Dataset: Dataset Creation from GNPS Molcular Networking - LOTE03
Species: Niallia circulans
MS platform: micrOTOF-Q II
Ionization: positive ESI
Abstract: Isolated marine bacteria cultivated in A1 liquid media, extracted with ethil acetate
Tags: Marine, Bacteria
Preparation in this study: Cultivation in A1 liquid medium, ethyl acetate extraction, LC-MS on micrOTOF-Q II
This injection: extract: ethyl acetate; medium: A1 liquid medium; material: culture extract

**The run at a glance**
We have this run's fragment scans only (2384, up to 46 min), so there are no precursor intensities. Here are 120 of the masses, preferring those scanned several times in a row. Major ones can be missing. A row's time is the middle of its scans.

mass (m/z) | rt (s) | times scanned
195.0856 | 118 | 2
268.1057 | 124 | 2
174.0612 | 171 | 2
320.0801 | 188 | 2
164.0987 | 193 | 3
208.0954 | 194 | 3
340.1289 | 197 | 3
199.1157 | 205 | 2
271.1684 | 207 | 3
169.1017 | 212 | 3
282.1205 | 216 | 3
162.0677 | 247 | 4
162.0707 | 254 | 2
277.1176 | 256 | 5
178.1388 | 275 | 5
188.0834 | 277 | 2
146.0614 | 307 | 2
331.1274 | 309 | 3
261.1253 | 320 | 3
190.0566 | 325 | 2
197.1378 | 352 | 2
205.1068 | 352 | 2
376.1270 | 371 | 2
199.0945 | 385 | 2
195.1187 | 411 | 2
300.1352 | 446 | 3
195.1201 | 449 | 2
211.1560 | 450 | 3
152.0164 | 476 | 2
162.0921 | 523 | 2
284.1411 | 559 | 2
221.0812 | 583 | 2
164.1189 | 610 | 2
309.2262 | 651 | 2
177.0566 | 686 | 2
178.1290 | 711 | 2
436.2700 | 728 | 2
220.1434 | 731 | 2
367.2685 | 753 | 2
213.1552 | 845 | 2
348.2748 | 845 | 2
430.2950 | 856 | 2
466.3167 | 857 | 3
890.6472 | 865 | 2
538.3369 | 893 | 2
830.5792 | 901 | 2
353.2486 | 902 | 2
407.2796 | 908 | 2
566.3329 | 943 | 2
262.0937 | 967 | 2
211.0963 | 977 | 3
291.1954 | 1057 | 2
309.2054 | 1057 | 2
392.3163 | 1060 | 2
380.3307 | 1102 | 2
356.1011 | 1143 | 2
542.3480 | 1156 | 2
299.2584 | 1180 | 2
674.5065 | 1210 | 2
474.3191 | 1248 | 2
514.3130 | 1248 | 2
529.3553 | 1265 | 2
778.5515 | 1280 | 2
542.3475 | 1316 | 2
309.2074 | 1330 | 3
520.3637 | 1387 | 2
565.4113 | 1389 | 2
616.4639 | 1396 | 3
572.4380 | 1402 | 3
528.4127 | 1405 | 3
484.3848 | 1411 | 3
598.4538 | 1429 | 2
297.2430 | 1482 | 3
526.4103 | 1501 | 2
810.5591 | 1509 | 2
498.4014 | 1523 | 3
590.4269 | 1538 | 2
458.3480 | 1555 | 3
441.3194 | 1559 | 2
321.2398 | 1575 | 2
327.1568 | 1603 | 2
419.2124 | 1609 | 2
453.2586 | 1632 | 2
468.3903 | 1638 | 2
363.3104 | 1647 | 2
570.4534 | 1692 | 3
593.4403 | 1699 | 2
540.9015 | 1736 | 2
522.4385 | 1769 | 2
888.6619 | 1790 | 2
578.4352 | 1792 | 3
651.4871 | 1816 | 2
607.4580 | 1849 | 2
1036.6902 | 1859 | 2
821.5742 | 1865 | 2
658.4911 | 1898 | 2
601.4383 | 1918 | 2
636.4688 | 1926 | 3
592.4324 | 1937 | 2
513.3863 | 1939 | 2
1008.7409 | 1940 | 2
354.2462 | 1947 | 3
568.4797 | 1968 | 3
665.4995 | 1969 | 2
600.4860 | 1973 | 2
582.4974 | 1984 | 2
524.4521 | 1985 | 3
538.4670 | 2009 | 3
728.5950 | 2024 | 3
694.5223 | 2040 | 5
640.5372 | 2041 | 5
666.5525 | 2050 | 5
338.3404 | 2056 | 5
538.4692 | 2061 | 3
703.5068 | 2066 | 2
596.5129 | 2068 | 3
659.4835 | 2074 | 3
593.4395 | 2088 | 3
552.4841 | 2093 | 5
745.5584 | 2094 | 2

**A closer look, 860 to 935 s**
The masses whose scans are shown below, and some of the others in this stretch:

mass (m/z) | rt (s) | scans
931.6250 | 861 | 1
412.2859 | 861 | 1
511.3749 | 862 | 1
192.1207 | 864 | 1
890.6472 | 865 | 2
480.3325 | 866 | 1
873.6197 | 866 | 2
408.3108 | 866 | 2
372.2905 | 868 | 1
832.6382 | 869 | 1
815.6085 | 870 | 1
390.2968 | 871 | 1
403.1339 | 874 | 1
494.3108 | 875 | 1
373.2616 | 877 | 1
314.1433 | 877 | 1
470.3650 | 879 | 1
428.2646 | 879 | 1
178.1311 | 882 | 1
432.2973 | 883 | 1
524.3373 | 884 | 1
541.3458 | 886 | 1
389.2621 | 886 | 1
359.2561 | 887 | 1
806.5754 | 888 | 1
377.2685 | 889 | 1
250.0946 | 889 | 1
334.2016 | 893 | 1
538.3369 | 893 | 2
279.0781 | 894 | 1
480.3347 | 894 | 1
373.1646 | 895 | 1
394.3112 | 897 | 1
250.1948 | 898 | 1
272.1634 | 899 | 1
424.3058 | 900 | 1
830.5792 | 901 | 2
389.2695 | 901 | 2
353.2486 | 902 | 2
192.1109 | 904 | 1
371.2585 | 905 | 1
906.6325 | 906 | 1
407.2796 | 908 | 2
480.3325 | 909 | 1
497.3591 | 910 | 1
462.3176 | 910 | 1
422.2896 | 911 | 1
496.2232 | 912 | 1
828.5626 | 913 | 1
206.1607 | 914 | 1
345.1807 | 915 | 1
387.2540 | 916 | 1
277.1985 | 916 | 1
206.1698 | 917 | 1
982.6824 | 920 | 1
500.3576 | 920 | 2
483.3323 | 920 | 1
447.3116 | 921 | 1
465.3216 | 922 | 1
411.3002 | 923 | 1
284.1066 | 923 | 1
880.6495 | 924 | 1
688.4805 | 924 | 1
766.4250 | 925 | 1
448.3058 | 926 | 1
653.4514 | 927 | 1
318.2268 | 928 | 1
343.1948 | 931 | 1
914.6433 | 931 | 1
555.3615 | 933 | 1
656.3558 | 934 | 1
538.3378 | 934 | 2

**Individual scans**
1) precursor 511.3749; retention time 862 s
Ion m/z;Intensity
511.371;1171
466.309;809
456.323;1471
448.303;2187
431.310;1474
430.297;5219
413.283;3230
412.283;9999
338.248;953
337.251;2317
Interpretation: Tentative composition C28H51N2O6+.
Chance of each structure for C28H47NO6 [M+NH4]+: CCOC(=O)CNC(=O)CCC(C)C1CCC2C3C(O)CC4CC(O)CCC4(C)C3CC(O)C12C (0.29) | CC(C)NC(=O)OC1CC2CC(O)CCC2(C)C2CC(O)C3(C)C(C(C)CCC(=O)O)CCC3C12 (0.03) | CC(C)NC(=O)OC1CCC2(C)C(C1)CC(O)C1C2CC(O)C2(C)C(C(C)CCC(=O)O)CCC12 (0.03) | something else (0.65)
Fragment ions: 337.251 C19H33N2O3+ (C9H18O3 lost) | 412.283 C26H38NO3+ | 413.283 C25H37N2O3+ | 430.297 C26H40NO4+ | 431.310 C22H43N2O6+ (C6H8 lost) | 448.303 C26H42NO5+ | 511.371 precursor

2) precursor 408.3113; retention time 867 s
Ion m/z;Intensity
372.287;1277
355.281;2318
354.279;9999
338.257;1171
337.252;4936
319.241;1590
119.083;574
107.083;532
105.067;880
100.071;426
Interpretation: Tentative composition C24H42NO4+. This spectrum alone may not be enough to confirm it.
Chance of each structure for C24H41NO4 [M+H]+: CC(CCC(N)=O)C1CCC2C3C(O)CC4CC(O)CCC4(C)C3CC(O)C12C (0.26) | CC(CCC(=O)O)C1CCC2C3C(O)CC4CC(N)CCC4(C)C3CC(O)C12C (0.03) | something else (0.71)
Fragment ions: 319.241 C24H31+ | 337.252 C24H33O+ | 354.279 C24H36NO+ (3 H2O lost)

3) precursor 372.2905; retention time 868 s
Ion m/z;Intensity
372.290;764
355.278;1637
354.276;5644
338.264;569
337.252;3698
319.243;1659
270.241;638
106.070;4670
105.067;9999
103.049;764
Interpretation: Ion formula C24H38NO2+; adduct and structure open. A better scan would help confirm this. Much of the strong signal is not assigned to this ion.

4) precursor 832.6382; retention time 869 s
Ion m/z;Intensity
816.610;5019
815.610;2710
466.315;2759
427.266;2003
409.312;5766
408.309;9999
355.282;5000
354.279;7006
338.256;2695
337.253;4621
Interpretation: Tentative composition C48H86N3O8+. This ion alone may not settle the call.
Fragment ions: 337.253 C24H33O+ | 354.279 C24H36NO+ | 409.312 C28H41O2+ | 427.266 C30H35O2+ | 815.610 C48H83N2O8+ (NH3 lost) | 816.610 C47H82N3O8+ (CH4 lost)

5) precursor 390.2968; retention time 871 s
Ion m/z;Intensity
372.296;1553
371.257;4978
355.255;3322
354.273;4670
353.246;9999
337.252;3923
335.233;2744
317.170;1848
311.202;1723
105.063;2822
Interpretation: Tentative composition C19H40N3O5+. Much of the strong signal is not assigned to this ion.

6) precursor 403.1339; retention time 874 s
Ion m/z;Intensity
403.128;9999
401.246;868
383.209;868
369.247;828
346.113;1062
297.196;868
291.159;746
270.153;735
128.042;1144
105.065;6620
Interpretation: Fragments with one fitting formula: 105.065 C3H9N2O2+.

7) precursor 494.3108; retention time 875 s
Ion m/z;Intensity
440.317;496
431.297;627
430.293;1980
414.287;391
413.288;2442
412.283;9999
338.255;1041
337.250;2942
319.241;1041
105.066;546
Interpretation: Precursor loses CH2O2 + H2O to 430.293. Fragments with one fitting formula: 105.066 C3H9N2O2+.

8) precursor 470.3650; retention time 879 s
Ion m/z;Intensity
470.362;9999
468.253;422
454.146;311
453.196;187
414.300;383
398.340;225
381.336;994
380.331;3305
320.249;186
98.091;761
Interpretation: Candidate ion formulas, none certain: C30H48NO3+ 0.28.

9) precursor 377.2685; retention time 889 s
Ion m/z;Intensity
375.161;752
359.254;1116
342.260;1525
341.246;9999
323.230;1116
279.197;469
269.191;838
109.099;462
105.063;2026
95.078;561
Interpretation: Tentative composition C23H37O4+.
Fragment ions: 279.197 C17H27O3+ (C6H10O lost) | 341.246 C23H33O2+ (2 H2O lost)

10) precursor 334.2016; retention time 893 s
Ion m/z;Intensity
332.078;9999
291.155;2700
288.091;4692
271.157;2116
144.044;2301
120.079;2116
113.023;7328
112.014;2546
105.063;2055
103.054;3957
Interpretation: Tentative composition C19H28NO4+. Much of the strong signal is not assigned to this ion.

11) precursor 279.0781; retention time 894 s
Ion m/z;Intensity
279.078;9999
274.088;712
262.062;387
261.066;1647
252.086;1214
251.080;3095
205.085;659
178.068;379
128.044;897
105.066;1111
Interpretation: Tentative composition C16H11N2O3+. A better scan would help confirm this.

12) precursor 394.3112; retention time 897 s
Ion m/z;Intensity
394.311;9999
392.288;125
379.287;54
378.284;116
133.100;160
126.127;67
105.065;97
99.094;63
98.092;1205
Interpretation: Ion formula C27H40NO+; adduct and structure open. A better scan would help confirm this.

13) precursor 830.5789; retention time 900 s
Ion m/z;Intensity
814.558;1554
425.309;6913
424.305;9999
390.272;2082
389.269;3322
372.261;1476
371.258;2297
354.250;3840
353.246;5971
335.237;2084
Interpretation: Tentative composition C48H80NO10+. This ion alone may not settle the call.
Fragment ions: 335.237 C24H31O+ | 353.246 C24H33O2+ | 354.250 C16H36NO7+ | 371.258 C24H35O3+ | 389.269 C24H37O4+ | 424.305 C24H42NO5+ | 814.558 C48H78O10+•

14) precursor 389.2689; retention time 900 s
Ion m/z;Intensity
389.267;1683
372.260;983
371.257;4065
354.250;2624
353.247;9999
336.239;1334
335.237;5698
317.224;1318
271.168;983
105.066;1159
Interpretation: C24H37O4+; most likely C24H36O4 as [M+H]+. No structure assigned.
Fragment ions: 271.168 C18H23O2+ (C6H14O2 lost) | 335.237 C24H31O+ (3 H2O lost) | 353.247 C24H33O2+ (2 H2O lost) | 371.257 C24H35O3+ (H2O lost) | 389.267 precursor

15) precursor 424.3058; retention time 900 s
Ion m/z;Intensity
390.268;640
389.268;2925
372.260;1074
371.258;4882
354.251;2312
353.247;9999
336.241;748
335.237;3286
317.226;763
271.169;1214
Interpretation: [M+NH4]+ of C24H38O5; probably 7-Ketodeoxycholic acid, CC(CCC(=O)O)C1CCC2C3C(=O)CC4CC(O)CCC4(C)C3CC(O)C12C or a near isomer.
Chance of each structure for C24H38O5 [M+NH4]+: 7-Ketodeoxycholic acid, CC(CCC(=O)O)C1CCC2C3C(=O)CC4CC(O)CCC4(C)C3CC(O)C12C (0.47) | something else (0.53)
Fragment ions: 335.237 C24H31O+ | 353.247 C24H33O2+ | 371.258 C24H35O3+ (2 H2O + NH3 lost) | 389.268 C24H37O4+ (H2O + NH3 lost)

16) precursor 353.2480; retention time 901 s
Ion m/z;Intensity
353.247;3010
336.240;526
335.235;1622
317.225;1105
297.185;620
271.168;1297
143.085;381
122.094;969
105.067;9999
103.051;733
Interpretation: Comes out with scan 14, and together they fit one molecule, C24H36O4, as [M+H]+ there and [M+H-2H2O]+ here. So this ion is probably C24H33O2+.

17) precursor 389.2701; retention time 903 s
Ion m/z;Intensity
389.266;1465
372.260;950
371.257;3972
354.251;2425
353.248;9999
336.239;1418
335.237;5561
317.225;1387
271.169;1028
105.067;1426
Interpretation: Appears at about the same time as scan 15, and the two masses fit one molecule, C24H38O5, as [M+NH4]+ there and [M+H-H2O]+ here. The ion is then C24H37O4+.
Fragment ions: 271.169 C18H23O2+ (C6H14O2 lost) | 317.225 C24H29+ | 335.237 C24H31O+ (3 H2O lost) | 353.248 C24H33O2+ (2 H2O lost) | 371.257 C24H35O3+ (H2O lost) | 389.266 precursor

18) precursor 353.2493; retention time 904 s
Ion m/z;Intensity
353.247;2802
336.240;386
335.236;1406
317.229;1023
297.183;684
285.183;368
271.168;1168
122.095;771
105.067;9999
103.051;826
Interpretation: Comes out with scan 14, and together they fit one molecule, C24H36O4, as [M+H]+ there and [M+H-2H2O]+ here. The ion is then C24H33O2+.

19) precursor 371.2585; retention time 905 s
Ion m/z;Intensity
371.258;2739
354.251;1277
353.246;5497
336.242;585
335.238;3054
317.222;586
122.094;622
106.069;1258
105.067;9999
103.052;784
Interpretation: Elutes with scan 15, and the two masses fit one molecule, C24H38O5, as [M+NH4]+ there and [M+H-2H2O]+ here. So this ion is probably C24H35O3+.

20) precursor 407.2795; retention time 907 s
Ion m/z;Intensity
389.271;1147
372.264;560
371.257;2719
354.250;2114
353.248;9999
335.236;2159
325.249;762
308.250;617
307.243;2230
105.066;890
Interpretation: [M+H]+ of C24H38O5; probably 3-alpha-7-beta-12-keto, CC(CCC(=O)O)C1CCC2C3C(O)CC4CC(O)CCC4(C)C3CC(=O)C12C or a near isomer. Class: Steroids and steroid derivatives.
Chance of each structure for C24H38O5 [M+H]+: 3-alpha-7-beta-12-keto, CC(CCC(=O)O)C1CCC2C3C(O)CC4CC(O)CCC4(C)C3CC(=O)C12C (0.40) | 3alpha,12beta-Dihydroxy-11-oxo-5beta-cholan-24-oic Acid, CC(CCC(=O)O)C1CCC2C3CCC4CC(O)CCC4(C)C3C(=O)C(O)C12C (0.04) | 3alpha,9alpha-Dihydroxy-11-oxo-5beta-cholan-24-oic Acid, CC(CCC(=O)O)C1CCC2C3CCC4CC(O)CCC4(C)C3(O)C(=O)CC12C (0.03) | CC(CCC(=O)O)C1CCC2C3C(O)C(=O)C4CC(O)CCC4(C)C3CCC12C (0.03) | something else (0.50)
Fragment ions: 307.243 C23H31+ | 335.236 C24H31O+ | 353.248 C24H33O2+ (3 H2O lost) | 371.257 C24H35O3+ (2 H2O lost) | 389.271 C24H37O4+ (H2O lost)

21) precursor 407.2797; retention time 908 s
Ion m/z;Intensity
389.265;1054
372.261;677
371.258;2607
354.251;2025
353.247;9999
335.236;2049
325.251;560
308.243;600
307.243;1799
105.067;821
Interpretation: Tentative composition C24H39O5+. This ion alone may not settle the call.
Fragment ions: 307.243 C23H31+ | 325.251 C23H33O+ | 335.236 C24H31O+ | 353.247 C24H33O2+ (3 H2O lost) | 371.258 C24H35O3+ (2 H2O lost)

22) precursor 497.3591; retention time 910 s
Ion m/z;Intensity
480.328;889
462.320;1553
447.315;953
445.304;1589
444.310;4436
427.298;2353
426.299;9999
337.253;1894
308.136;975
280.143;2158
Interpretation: [M+NH4]+ of C27H45NO6; probably Ala-CA, CC(NC(=O)CCC(C)C1CCC2C3C(O)CC4CC(O)CCC4(C)C3CC(O)C12C)C(=O)O or a near isomer.
Fragment ions: 280.143 C14H20N2O4+• | 337.253 C24H33O+ | 427.298 C26H39N2O3+ | 444.310 C27H42NO4+ (2 H2O + NH3 lost) | 445.304 C26H41N2O4+ | 462.320 C27H44NO5+ (H2O + NH3 lost)

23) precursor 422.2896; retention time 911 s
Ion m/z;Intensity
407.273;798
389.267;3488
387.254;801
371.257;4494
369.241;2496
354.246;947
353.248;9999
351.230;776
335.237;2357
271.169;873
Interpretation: C24H40NO5+; most likely C24H36O5 as [M+NH4]+. No structure assigned.

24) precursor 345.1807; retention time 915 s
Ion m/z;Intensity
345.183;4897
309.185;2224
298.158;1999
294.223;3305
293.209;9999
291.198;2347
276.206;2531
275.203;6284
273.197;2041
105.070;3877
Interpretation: Fragments with one fitting formula: 105.070 C8H9+.

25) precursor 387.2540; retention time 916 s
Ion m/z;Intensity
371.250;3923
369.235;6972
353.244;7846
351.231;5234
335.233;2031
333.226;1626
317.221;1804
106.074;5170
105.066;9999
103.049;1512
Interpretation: Appears at about the same time as scan 23, and together they fit one molecule, C24H36O5, as [M+NH4]+ there and [M+H-H2O]+ here. That would make the ion C24H35O4+.

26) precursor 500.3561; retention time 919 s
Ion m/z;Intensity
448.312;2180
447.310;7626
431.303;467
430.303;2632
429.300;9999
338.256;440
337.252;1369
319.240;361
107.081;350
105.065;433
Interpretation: C27H50NO7+; most likely C27H46O7 as [M+NH4]+. No structure assigned.
Chance of each structure for C27H46O7 [M+NH4]+: CC(CCC(=O)OCC(O)CO)C1CCC2C3C(O)CC4CC(O)CCC4(C)C3CC(O)C12C (in silico) (0.09) | CC(CCC(=O)OC(CO)CO)C1CCC2C3C(O)CC4CC(O)CCC4(C)C3CC(O)C12C (in silico) (0.04) | CC(CCC(=O)OCC(O)CO)C1CCC2C3C(O)C(O)C4CC(O)CCC4(C)C3CCC12C (in silico) (0.03) | something else (0.84)
Fragment ions: 337.252 C24H33O+ | 429.300 C27H41O4+ | 447.310 C27H43O5+ (2 H2O + NH3 lost)

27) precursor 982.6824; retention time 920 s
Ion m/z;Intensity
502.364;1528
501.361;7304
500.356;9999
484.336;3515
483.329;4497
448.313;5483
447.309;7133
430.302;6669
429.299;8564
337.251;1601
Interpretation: Comes out with scan 26, and together they fit one molecule, C27H46O7, as [M+NH4]+ there and [2M+NH4]+ here. The ion is then C54H96NO14+.
Fragment ions: 337.251 C24H33O+ | 429.299 C27H41O4+ | 447.309 C27H43O5+ | 448.313 C34H40+• | 483.329 C34H43O2+ | 484.336 C34H44O2+•

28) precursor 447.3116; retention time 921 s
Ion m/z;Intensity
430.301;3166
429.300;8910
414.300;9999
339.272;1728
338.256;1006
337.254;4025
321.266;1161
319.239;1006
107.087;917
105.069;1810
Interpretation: Elutes with scan 26, and the two masses fit one molecule, C27H46O7, as [M+NH4]+ there and [M+H-2H2O]+ here. That would make the ion C27H43O5+.

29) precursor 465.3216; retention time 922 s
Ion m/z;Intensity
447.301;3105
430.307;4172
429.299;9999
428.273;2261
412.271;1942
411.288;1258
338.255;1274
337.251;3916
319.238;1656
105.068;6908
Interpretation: Appears at about the same time as scan 26, and the two masses fit one molecule, C27H46O7, as [M+NH4]+ there and [M+H-H2O]+ here. So this ion is probably C27H45O6+.

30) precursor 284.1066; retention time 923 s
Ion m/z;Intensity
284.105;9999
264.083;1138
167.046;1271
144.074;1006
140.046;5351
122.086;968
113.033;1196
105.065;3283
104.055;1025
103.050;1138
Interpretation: Fragments with one fitting formula: 105.065 C3H9N2O2+, 103.050 C3H7N2O2+. Candidate ion formulas, none certain: C12H18N3O3S+ 0.23.

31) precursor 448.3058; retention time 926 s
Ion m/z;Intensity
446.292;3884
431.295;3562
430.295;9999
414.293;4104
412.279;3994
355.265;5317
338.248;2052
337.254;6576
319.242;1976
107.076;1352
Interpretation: C26H42NO5+; most likely C26H41NO5 as [M+H]+. No structure assigned.
Fragment ions: 319.242 C24H31+ | 337.254 C24H33O+ | 338.248 C23H32NO+ | 355.265 C24H35O2+ (C2H7NO3 lost) | 430.295 C26H40NO4+ (H2O lost)

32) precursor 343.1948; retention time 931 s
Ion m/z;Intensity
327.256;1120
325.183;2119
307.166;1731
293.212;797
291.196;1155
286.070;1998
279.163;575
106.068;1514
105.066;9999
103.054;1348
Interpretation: Precursor loses H2O to 325.183. Fragments with one fitting formula: 103.054 C8H7+.

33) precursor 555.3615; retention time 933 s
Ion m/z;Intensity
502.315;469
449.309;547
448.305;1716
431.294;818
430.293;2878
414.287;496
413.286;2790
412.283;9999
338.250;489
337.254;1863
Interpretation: Candidate ion formulas, none certain: C33H51N2O3S+ 0.16.

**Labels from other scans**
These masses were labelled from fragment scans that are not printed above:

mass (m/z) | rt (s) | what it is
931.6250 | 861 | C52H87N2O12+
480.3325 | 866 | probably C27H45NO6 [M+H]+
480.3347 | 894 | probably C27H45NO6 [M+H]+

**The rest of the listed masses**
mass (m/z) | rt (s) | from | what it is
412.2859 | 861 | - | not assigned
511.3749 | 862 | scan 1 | tentatively C28H51N2O6+
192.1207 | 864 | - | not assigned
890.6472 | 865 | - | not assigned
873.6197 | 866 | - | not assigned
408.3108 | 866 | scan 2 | tentatively C24H42NO4+
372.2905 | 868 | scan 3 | probably C24H38NO2+ (the spectrum may be mixed)
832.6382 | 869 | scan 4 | tentatively C48H86N3O8+
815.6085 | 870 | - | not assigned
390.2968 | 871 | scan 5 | tentatively C19H40N3O5+ (the spectrum may be mixed)
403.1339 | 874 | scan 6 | not assigned
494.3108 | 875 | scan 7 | not assigned
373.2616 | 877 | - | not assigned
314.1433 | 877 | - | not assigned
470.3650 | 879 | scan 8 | not assigned
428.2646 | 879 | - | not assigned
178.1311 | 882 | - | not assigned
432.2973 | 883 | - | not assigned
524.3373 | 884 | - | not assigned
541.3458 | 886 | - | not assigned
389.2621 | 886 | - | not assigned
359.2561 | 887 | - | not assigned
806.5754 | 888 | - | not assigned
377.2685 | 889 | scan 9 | tentatively C23H37O4+
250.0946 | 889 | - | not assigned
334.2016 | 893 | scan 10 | tentatively C19H28NO4+ (the spectrum may be mixed)
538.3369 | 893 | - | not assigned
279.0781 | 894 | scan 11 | tentatively C16H11N2O3+
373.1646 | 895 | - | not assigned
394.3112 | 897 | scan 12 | probably C27H40NO+
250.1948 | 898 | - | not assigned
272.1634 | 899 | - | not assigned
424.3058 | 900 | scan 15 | likely 7-Ketodeoxycholic acid or an isomer, C24H38O5 [M+NH4]+
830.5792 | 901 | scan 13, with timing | probably [2M+NH4]+ of the molecule that gives 424.3058 (likely 7-Ketodeoxycholic acid or an isomer)
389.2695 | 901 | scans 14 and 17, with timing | probably [M+H-H2O]+ of the molecule that gives 424.3058 (likely 7-Ketodeoxycholic acid or an isomer)
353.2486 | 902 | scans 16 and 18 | tentatively C24H33O2+ (the spectrum may be mixed)
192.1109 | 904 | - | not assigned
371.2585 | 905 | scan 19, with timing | probably [M+H-2H2O]+ of the molecule that gives 407.2796 (likely 3-alpha-7-beta-12-keto or an isomer)
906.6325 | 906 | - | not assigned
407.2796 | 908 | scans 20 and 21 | likely 3-alpha-7-beta-12-keto or an isomer, C24H38O5 [M+H]+
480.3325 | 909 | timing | probably [M+H]+ of the molecule that gives 497.3591 (likely Ala-CA or an isomer)
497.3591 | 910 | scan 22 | likely Ala-CA or an isomer, C27H45NO6 [M+NH4]+
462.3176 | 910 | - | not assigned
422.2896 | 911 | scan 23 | probably C24H36O5 [M+NH4]+
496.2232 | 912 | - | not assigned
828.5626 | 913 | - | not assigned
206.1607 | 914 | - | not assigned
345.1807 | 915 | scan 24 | not assigned
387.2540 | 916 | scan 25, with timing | probably [M+H-H2O]+ of the molecule that gives 422.2896 (C24H36O5)
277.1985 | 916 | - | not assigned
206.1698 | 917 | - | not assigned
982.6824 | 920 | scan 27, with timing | probably [2M+NH4]+ of the molecule that gives 500.3576 (C27H46O7)
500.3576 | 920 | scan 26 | probably C27H46O7 [M+NH4]+
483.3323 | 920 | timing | probably [M+H]+ of the molecule that gives 500.3576 (C27H46O7)
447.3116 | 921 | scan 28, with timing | probably [M+H-2H2O]+ of the molecule that gives 500.3576 (C27H46O7)
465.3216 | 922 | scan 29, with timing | probably [M+H-H2O]+ of the molecule that gives 500.3576 (C27H46O7)
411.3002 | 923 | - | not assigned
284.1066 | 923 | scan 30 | not assigned
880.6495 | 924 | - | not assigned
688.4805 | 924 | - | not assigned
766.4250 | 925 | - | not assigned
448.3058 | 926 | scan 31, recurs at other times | probably C26H41NO5 [M+H]+ (perhaps background, or a peak's tail)
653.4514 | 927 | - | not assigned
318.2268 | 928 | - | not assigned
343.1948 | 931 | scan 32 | not assigned
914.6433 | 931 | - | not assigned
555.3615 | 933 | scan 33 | not assigned
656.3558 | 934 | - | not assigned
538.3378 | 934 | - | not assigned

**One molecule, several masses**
- At 900 s, 3 masses probably come from one molecule, likely 7-Ketodeoxycholic acid or an isomer (C24H38O5): 424.3058 [M+NH4]+, 389.2695 [M+H-H2O]+ and 830.5792 [2M+NH4]+.
- At 908 s, 2 masses probably come from one molecule, likely 3-alpha-7-beta-12-keto or an isomer (C24H38O5): 407.2796 [M+H]+ and 371.2585 [M+H-2H2O]+.
- At 910 s, 2 masses probably come from one molecule, likely Ala-CA or an isomer (C27H45NO6): 497.3591 [M+NH4]+ and 480.3325 [M+H]+.
- At 911 s, 2 masses probably come from one molecule, C24H36O5: 422.2896 [M+NH4]+ and 387.2540 [M+H-H2O]+.
- At 920 s, 5 masses probably come from one molecule, C27H46O7: 500.3576 [M+NH4]+, 483.3323 [M+H]+, 465.3216 [M+H-H2O]+, 447.3116 [M+H-2H2O]+ and 982.6824 [2M+NH4]+.